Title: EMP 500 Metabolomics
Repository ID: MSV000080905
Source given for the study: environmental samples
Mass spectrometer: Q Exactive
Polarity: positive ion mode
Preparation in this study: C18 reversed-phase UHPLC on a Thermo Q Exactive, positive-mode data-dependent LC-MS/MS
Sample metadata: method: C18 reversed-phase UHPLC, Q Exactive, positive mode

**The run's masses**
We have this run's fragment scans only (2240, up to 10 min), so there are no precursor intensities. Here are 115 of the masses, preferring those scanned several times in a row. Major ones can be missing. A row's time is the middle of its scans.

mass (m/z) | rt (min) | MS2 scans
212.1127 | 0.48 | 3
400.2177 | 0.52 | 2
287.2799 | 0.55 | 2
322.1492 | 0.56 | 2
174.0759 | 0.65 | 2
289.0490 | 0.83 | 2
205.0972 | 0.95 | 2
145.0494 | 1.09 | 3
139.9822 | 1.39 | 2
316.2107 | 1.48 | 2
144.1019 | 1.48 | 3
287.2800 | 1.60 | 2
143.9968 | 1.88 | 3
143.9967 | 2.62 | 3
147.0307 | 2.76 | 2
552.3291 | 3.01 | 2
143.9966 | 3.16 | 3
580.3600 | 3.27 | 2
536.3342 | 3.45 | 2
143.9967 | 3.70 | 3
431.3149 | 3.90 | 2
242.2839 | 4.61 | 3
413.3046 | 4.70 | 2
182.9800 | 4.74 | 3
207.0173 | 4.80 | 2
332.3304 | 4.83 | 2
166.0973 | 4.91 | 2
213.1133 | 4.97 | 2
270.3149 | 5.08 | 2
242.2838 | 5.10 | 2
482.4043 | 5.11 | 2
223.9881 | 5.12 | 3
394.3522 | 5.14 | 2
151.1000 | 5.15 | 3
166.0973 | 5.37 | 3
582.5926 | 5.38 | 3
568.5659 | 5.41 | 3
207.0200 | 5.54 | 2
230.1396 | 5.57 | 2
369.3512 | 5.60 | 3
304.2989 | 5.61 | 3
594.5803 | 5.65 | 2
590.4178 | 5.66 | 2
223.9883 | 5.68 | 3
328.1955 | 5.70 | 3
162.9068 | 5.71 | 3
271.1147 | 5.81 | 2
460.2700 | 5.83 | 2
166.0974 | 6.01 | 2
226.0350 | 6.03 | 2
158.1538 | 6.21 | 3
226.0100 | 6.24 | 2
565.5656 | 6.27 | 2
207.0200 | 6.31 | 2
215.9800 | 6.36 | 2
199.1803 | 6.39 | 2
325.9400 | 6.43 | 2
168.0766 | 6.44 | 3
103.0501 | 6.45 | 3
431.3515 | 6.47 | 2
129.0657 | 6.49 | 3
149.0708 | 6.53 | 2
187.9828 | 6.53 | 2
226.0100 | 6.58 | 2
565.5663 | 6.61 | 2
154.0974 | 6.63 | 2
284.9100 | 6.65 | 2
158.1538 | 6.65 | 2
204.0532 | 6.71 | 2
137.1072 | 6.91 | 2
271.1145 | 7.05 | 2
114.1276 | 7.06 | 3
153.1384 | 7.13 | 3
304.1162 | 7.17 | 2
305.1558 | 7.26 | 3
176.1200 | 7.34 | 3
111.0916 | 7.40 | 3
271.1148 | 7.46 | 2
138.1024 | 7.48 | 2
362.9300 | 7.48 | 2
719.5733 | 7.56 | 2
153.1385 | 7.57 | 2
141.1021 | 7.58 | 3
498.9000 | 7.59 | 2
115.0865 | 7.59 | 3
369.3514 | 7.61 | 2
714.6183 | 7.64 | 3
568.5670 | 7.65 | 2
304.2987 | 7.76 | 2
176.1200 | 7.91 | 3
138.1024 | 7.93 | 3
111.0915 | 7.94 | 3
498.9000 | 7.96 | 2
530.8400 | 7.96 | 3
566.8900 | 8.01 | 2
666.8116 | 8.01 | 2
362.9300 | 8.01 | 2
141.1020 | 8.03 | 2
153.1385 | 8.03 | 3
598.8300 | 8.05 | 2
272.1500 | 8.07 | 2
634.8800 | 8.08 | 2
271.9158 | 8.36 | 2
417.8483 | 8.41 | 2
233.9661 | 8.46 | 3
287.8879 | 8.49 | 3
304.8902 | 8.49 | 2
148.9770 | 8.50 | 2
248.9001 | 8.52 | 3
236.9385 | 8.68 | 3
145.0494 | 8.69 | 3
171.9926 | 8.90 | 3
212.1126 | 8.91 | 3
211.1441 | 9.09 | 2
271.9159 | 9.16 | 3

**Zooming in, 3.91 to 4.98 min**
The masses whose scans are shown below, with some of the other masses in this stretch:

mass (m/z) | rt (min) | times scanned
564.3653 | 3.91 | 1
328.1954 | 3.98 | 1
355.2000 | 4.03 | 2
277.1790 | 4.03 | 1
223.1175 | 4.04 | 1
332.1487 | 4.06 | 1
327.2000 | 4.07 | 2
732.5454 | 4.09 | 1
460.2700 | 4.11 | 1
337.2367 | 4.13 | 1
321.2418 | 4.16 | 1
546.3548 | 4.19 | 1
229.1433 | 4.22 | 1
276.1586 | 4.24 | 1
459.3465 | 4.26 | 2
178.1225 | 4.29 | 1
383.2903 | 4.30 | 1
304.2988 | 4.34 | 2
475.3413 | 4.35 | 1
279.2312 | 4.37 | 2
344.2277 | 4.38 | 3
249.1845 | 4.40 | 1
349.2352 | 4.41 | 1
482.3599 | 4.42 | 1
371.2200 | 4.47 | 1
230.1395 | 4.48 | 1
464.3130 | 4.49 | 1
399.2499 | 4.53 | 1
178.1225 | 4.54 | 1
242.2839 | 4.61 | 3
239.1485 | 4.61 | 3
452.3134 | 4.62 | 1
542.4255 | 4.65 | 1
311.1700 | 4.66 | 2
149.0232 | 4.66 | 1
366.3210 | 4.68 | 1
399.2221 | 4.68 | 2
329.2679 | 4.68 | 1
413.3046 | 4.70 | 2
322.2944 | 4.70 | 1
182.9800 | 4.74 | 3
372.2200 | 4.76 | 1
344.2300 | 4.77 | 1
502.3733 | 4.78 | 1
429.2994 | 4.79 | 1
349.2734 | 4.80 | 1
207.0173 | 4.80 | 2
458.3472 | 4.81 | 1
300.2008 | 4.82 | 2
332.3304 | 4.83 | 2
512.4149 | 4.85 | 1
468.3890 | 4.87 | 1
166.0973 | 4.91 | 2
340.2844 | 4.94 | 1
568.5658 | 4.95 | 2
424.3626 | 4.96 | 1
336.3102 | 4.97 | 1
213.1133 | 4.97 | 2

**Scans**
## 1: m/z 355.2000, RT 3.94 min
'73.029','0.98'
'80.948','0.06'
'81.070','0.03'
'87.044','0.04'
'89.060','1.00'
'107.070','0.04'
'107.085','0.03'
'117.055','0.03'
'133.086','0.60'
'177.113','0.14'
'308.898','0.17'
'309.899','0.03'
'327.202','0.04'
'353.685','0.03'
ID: Fragments with one fitting formula: 133.086 C6H13O3+, 89.060 C4H9O2+, 73.029 C3H5O2+. Commonly read as 133.086 (polyethylene glycol unit), 89.060 (polyethylene glycol unit), though other structures fit.

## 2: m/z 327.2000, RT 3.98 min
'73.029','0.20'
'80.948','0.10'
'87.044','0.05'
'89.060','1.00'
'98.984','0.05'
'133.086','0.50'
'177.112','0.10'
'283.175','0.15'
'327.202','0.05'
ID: Likely heptaethylene glycol, OCCOCCOCCOCCOCCOCCOCCO (C14H30O8, [M+H]+). Likely class: Organooxygen compounds.
Possible structures for C14H30O8 [M+H]+ (probability):
  heptaethylene glycol, OCCOCCOCCOCCOCCOCCOCCO, p=0.74
  not listed, p=0.26

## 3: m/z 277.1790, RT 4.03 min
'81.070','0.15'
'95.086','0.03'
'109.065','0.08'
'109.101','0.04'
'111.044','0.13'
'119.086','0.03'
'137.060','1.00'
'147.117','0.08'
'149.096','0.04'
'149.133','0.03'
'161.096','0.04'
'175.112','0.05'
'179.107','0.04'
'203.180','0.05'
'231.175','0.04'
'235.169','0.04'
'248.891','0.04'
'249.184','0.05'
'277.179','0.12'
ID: The ion is C17H25O3+.

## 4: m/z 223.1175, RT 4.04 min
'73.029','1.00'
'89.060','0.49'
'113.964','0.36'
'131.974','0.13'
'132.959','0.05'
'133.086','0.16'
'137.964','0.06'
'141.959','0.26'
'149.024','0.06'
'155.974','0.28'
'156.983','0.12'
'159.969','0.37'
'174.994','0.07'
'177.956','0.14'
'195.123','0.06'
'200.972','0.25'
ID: [M+H]+ of C9H18O6; best candidate, uncertain: 2-[2-[2-(2-hydroxyethoxy)ethoxy]ethoxy]ethyl formate, O=COCCOCCOCCOCCO. Much of the strong signal is not assigned to this ion.

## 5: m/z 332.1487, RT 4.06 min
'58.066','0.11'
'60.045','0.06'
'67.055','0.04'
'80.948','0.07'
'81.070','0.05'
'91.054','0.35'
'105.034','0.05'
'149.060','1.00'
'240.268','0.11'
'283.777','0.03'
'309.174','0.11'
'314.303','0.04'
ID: Likely formula C18H18O5 ([M+NH4]+, ion C18H22NO5+).
Possible structures for C18H18O5 [M+NH4]+ (probability):
  Diethylene glycol dibenzoate, O=C(OCCOCCOC(=O)c1ccccc1)c1ccccc1, p=0.31
  2-phenyl-2-[(2-phenyl-1,3-dioxolan-2-yl)oxy]-1,3-dioxolane, c1ccc(C2(OC3(c4ccccc4)OCCO3)OCCO2)cc1, p=0.04
  not listed, p=0.65

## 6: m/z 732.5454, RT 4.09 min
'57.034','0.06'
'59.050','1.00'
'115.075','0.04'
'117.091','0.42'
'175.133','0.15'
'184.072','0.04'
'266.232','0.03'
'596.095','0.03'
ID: [M+NH4]+ of C36H74O13: PPG (12), CC(O)COC(C)COC(C)COC(C)COC(C)COC(C)COC(C)COC(C)COC(C)COC(C)COC(C)COC(C)CO. Likely class: Organooxygen compounds.
Possible structures for C36H74O13 [M+NH4]+ (probability):
  PPG (12), CC(O)COC(C)COC(C)COC(C)COC(C)COC(C)COC(C)COC(C)COC(C)COC(C)COC(C)COC(C)CO, p=0.94
  not listed, p=0.06

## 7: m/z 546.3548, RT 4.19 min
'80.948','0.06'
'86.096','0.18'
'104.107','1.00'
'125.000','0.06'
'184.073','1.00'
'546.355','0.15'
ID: lysophosphatidylcholine; LPC 20:3; C28H52NO7P; [M+H]+. The chain is known only by its carbons and double bonds.

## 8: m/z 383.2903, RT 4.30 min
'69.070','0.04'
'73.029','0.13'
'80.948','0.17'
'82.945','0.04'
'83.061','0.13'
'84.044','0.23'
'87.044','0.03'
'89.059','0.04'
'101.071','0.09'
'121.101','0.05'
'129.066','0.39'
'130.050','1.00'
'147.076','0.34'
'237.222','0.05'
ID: Tentatively the lipid FA 16:1 amide of glutamine (C21H38N2O4, [M+H]+).

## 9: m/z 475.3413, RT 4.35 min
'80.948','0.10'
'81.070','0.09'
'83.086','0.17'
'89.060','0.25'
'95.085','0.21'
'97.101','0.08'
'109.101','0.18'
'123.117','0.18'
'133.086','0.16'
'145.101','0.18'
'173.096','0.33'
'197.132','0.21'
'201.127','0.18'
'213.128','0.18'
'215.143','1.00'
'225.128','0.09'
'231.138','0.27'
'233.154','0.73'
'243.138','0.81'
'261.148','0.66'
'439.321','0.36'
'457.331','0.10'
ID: Tentative composition C29H47O5+.

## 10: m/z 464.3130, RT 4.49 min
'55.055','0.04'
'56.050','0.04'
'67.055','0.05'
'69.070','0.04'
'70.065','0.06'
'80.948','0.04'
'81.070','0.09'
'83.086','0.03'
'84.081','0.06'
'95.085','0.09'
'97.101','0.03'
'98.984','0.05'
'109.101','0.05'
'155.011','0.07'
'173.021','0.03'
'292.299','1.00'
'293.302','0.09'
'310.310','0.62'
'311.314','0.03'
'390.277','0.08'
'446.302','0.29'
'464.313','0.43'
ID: Likely formula C23H46NO6P ([M+H]+, ion C23H47NO6P+).
Possible structures for C23H46NO6P [M+H]+ (probability):
  CCCCCC=CCC=CCCCCCCCCNCCOP(=O)(O)OCC(O)CO (in silico), p=0.13
  not listed, p=0.87

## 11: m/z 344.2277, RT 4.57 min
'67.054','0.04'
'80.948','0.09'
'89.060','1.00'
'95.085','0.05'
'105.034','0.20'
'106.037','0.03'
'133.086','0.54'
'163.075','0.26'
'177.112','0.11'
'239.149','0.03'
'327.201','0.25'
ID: [M+NH4]+ of C14H30O8: heptaethylene glycol, OCCOCCOCCOCCOCCOCCOCCO, or an isomer much like it. Likely class: Organooxygen compounds.
Possible structures for C14H30O8 [M+NH4]+ (probability):
  heptaethylene glycol, OCCOCCOCCOCCOCCOCCOCCO, p=0.43
  not listed, p=0.57

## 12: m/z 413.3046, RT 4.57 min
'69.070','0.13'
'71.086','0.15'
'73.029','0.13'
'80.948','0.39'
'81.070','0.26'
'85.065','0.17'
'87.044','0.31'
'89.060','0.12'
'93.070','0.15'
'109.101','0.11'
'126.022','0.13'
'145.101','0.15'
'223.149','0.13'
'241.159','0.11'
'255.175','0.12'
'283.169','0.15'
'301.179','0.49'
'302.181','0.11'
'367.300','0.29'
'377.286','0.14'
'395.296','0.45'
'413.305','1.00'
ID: The ion is C27H41O3+.
Possible structures (probability):
  25-deoxyecdysone, CC(C)CCC(O)C(C)C1CCC2(O)C3=CC(=O)C4CC(O)C(O)CC4(C)C3CCC12C as [M+H-2H2O]+, p=0.09
  CC(C)CCCC(C)C1CCC2(O)C3=CC(=O)C4(O)CC(O)C(O)CC4(C)C3CCC12C as [M+H-2H2O]+, p=0.04
  CC(C)CC=CC(C)C1CCC2=C3C(=O)C4OC45CC(O)CCC5(C)C3CCC21C as [M+H]+, p=0.03
  not listed, p=0.84

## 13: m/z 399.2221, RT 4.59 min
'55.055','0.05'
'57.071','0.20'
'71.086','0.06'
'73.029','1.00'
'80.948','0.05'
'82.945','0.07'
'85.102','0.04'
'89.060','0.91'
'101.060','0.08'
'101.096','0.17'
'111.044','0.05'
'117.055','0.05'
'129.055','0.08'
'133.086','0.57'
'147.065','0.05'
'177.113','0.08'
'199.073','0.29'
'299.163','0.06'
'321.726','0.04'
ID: Likely formula C17H34O10 ([M+H]+, ion C17H35O10+).
Possible structures for C17H34O10 [M+H]+ (probability):
  O=COCCOCCOCCOCCOCCOCCOCCOCCO (in silico), p=0.17
  O=C(O)CCOCCOCCOCCOCCOCCOCCOCCO, p=0.15
  not listed, p=0.68

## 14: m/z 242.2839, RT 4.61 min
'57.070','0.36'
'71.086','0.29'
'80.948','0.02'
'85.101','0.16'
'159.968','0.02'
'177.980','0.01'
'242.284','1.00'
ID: The ion is C16H36N+. Likely class: Organonitrogen compounds.

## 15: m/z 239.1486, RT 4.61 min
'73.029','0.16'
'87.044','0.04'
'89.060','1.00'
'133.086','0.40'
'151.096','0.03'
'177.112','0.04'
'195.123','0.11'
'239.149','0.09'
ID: The ion is C10H23O6+. Likely class: Organooxygen compounds. May be an in-source fragment.

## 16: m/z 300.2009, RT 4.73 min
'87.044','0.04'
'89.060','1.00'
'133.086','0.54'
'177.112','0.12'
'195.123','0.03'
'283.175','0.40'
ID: [M+NH4]+ of C12H26O7: Hexaethylene glycol, OCCOCCOCCOCCOCCOCCO.
Possible structures for C12H26O7 [M+NH4]+ (probability):
  Hexaethylene glycol, OCCOCCOCCOCCOCCOCCO, p=0.95
  not listed, p=0.05

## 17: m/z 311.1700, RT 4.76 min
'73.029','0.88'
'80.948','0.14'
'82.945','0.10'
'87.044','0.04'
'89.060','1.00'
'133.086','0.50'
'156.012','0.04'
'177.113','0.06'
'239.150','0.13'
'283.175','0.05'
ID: Likely formula C13H26O8 ([M+H]+, ion C13H27O8+). Likely class: Carboxylic acids and derivatives.
Possible structures for C13H26O8 [M+H]+ (probability):
  O=COCCOCCOCCOCCOCCOCCO, p=0.58
  O=C(O)CCOCCOCCOCCOCCOCCO, p=0.03
  not listed, p=0.39

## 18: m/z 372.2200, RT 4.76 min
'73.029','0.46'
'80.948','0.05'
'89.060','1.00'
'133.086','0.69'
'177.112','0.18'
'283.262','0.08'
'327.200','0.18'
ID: Likely formula C15H30O9 ([M+NH4]+, ion C15H34NO9+).
Possible structures for C15H30O9 [M+NH4]+ (probability):
  O=COCCOCCOCCOCCOCCOCCOCCO (in silico), p=0.22
  O=C(O)CCOCCOCCOCCOCCOCCOCCO, p=0.05
  not listed, p=0.73

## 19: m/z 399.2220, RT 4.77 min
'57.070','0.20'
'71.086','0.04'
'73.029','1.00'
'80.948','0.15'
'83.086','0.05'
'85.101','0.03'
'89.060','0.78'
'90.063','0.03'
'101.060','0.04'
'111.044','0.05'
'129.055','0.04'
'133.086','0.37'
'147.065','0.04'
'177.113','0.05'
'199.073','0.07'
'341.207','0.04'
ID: Likely formula C17H34O10 ([M+H]+, ion C17H35O10+).
Possible structures for C17H34O10 [M+H]+ (probability):
  O=COCCOCCOCCOCCOCCOCCOCCOCCO (in silico), p=0.17
  O=C(O)CCOCCOCCOCCOCCOCCOCCOCCO, p=0.15
  not listed, p=0.68

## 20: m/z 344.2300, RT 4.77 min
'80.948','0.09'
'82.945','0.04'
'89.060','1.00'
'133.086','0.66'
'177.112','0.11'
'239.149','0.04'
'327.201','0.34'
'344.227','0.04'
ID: [M+NH4]+ of C14H30O8: heptaethylene glycol, OCCOCCOCCOCCOCCOCCOCCO.
Possible structures for C14H30O8 [M+NH4]+ (probability):
  heptaethylene glycol, OCCOCCOCCOCCOCCOCCOCCO, p=0.95
  not listed, p=0.05

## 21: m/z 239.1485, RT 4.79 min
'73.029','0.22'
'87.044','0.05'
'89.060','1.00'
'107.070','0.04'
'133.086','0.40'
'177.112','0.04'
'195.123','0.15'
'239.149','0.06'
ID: The ion is C10H23O6+. Likely class: Organooxygen compounds. May be an in-source fragment.

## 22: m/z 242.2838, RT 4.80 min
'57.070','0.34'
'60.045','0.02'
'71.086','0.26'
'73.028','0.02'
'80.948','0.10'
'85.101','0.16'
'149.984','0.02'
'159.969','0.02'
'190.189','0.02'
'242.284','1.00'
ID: The ion is C16H36N+. Likely class: Organonitrogen compounds.

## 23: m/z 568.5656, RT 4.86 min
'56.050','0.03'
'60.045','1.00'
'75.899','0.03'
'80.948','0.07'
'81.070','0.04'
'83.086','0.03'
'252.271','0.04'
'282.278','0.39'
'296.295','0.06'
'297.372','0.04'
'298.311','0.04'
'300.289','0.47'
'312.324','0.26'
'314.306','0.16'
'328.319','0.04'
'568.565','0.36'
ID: Tentative composition C36H74NO3+.

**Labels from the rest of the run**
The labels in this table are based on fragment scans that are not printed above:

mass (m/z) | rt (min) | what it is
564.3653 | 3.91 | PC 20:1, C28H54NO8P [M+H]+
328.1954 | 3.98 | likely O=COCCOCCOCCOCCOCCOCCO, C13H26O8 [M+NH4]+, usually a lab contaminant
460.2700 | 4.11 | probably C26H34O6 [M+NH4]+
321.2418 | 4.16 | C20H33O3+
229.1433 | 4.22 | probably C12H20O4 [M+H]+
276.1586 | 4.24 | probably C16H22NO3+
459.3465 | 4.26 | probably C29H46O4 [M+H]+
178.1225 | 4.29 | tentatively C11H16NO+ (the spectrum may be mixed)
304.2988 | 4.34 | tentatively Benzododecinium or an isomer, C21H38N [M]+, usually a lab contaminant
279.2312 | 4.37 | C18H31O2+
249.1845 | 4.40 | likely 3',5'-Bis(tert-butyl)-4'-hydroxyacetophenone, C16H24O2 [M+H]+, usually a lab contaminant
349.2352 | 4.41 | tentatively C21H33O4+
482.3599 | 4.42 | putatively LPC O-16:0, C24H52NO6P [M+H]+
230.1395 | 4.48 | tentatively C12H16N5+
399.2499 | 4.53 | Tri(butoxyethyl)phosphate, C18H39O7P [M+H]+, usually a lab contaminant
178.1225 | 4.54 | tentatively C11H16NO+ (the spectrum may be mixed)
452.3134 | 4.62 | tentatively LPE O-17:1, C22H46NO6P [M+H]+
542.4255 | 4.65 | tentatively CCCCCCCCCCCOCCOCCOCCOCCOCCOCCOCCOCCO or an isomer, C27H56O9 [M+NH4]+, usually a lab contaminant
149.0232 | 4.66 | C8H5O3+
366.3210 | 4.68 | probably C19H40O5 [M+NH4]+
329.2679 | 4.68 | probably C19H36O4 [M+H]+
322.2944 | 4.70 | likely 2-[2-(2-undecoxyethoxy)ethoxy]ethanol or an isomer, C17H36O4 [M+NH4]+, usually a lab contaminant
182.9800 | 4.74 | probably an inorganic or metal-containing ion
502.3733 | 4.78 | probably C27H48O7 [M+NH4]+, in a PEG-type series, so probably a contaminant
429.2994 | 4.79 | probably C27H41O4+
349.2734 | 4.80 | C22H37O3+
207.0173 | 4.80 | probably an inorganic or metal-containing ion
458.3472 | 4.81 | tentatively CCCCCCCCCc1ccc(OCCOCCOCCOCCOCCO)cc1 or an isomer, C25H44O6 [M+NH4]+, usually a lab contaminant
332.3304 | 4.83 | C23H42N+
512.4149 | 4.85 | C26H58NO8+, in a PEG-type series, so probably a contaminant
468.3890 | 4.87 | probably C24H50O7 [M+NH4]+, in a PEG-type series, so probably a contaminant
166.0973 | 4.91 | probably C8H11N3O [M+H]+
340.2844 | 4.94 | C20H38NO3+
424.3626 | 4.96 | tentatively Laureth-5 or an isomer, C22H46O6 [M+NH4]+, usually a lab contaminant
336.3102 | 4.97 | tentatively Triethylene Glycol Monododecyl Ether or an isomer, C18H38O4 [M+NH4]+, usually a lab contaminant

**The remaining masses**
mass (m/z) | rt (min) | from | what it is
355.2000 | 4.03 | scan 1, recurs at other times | no label (perhaps background, or a peak's tail)
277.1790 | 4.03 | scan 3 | C17H25O3+
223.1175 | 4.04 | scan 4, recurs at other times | tentatively 2-[2-[2-(2-hydroxyethoxy)ethoxy]ethoxy]ethyl formate, C9H18O6 [M+H]+ (the spectrum may be mixed), usually a lab contaminant (perhaps background, or a peak's tail)
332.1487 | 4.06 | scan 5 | probably C18H18O5 [M+NH4]+
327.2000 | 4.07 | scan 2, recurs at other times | likely heptaethylene glycol, C14H30O8 [M+H]+, usually a lab contaminant (perhaps background, or a peak's tail)
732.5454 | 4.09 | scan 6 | PPG (12), C36H74O13 [M+NH4]+, usually a lab contaminant
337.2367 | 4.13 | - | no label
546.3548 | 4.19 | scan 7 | LPC 20:3, C28H52NO7P [M+H]+
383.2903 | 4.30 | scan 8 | tentatively FA 16:1 amide of glutamine, C21H38N2O4 [M+H]+
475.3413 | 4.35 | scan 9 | tentatively C29H47O5+
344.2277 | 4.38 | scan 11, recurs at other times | heptaethylene glycol or an isomer, C14H30O8 [M+NH4]+, usually a lab contaminant (perhaps background, or a peak's tail)
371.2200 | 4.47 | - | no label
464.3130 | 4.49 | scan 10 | probably C23H46NO6P [M+H]+
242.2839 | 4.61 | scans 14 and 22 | C16H36N+
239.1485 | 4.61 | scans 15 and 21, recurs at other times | C10H23O6+ (perhaps background, or a peak's tail)
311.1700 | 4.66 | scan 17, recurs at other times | probably C13H26O8 [M+H]+ (perhaps background, or a peak's tail)
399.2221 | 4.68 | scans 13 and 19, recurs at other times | probably C17H34O10 [M+H]+ (perhaps background, or a peak's tail)
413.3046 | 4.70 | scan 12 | C27H41O3+
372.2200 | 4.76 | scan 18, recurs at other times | probably C15H30O9 [M+NH4]+ (perhaps background, or a peak's tail)
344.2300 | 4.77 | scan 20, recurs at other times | heptaethylene glycol, C14H30O8 [M+NH4]+, usually a lab contaminant (perhaps background, or a peak's tail)
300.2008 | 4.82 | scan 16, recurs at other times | Hexaethylene glycol, C12H26O7 [M+NH4]+, usually a lab contaminant (perhaps background, or a peak's tail)
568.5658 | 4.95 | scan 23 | tentatively C36H74NO3+
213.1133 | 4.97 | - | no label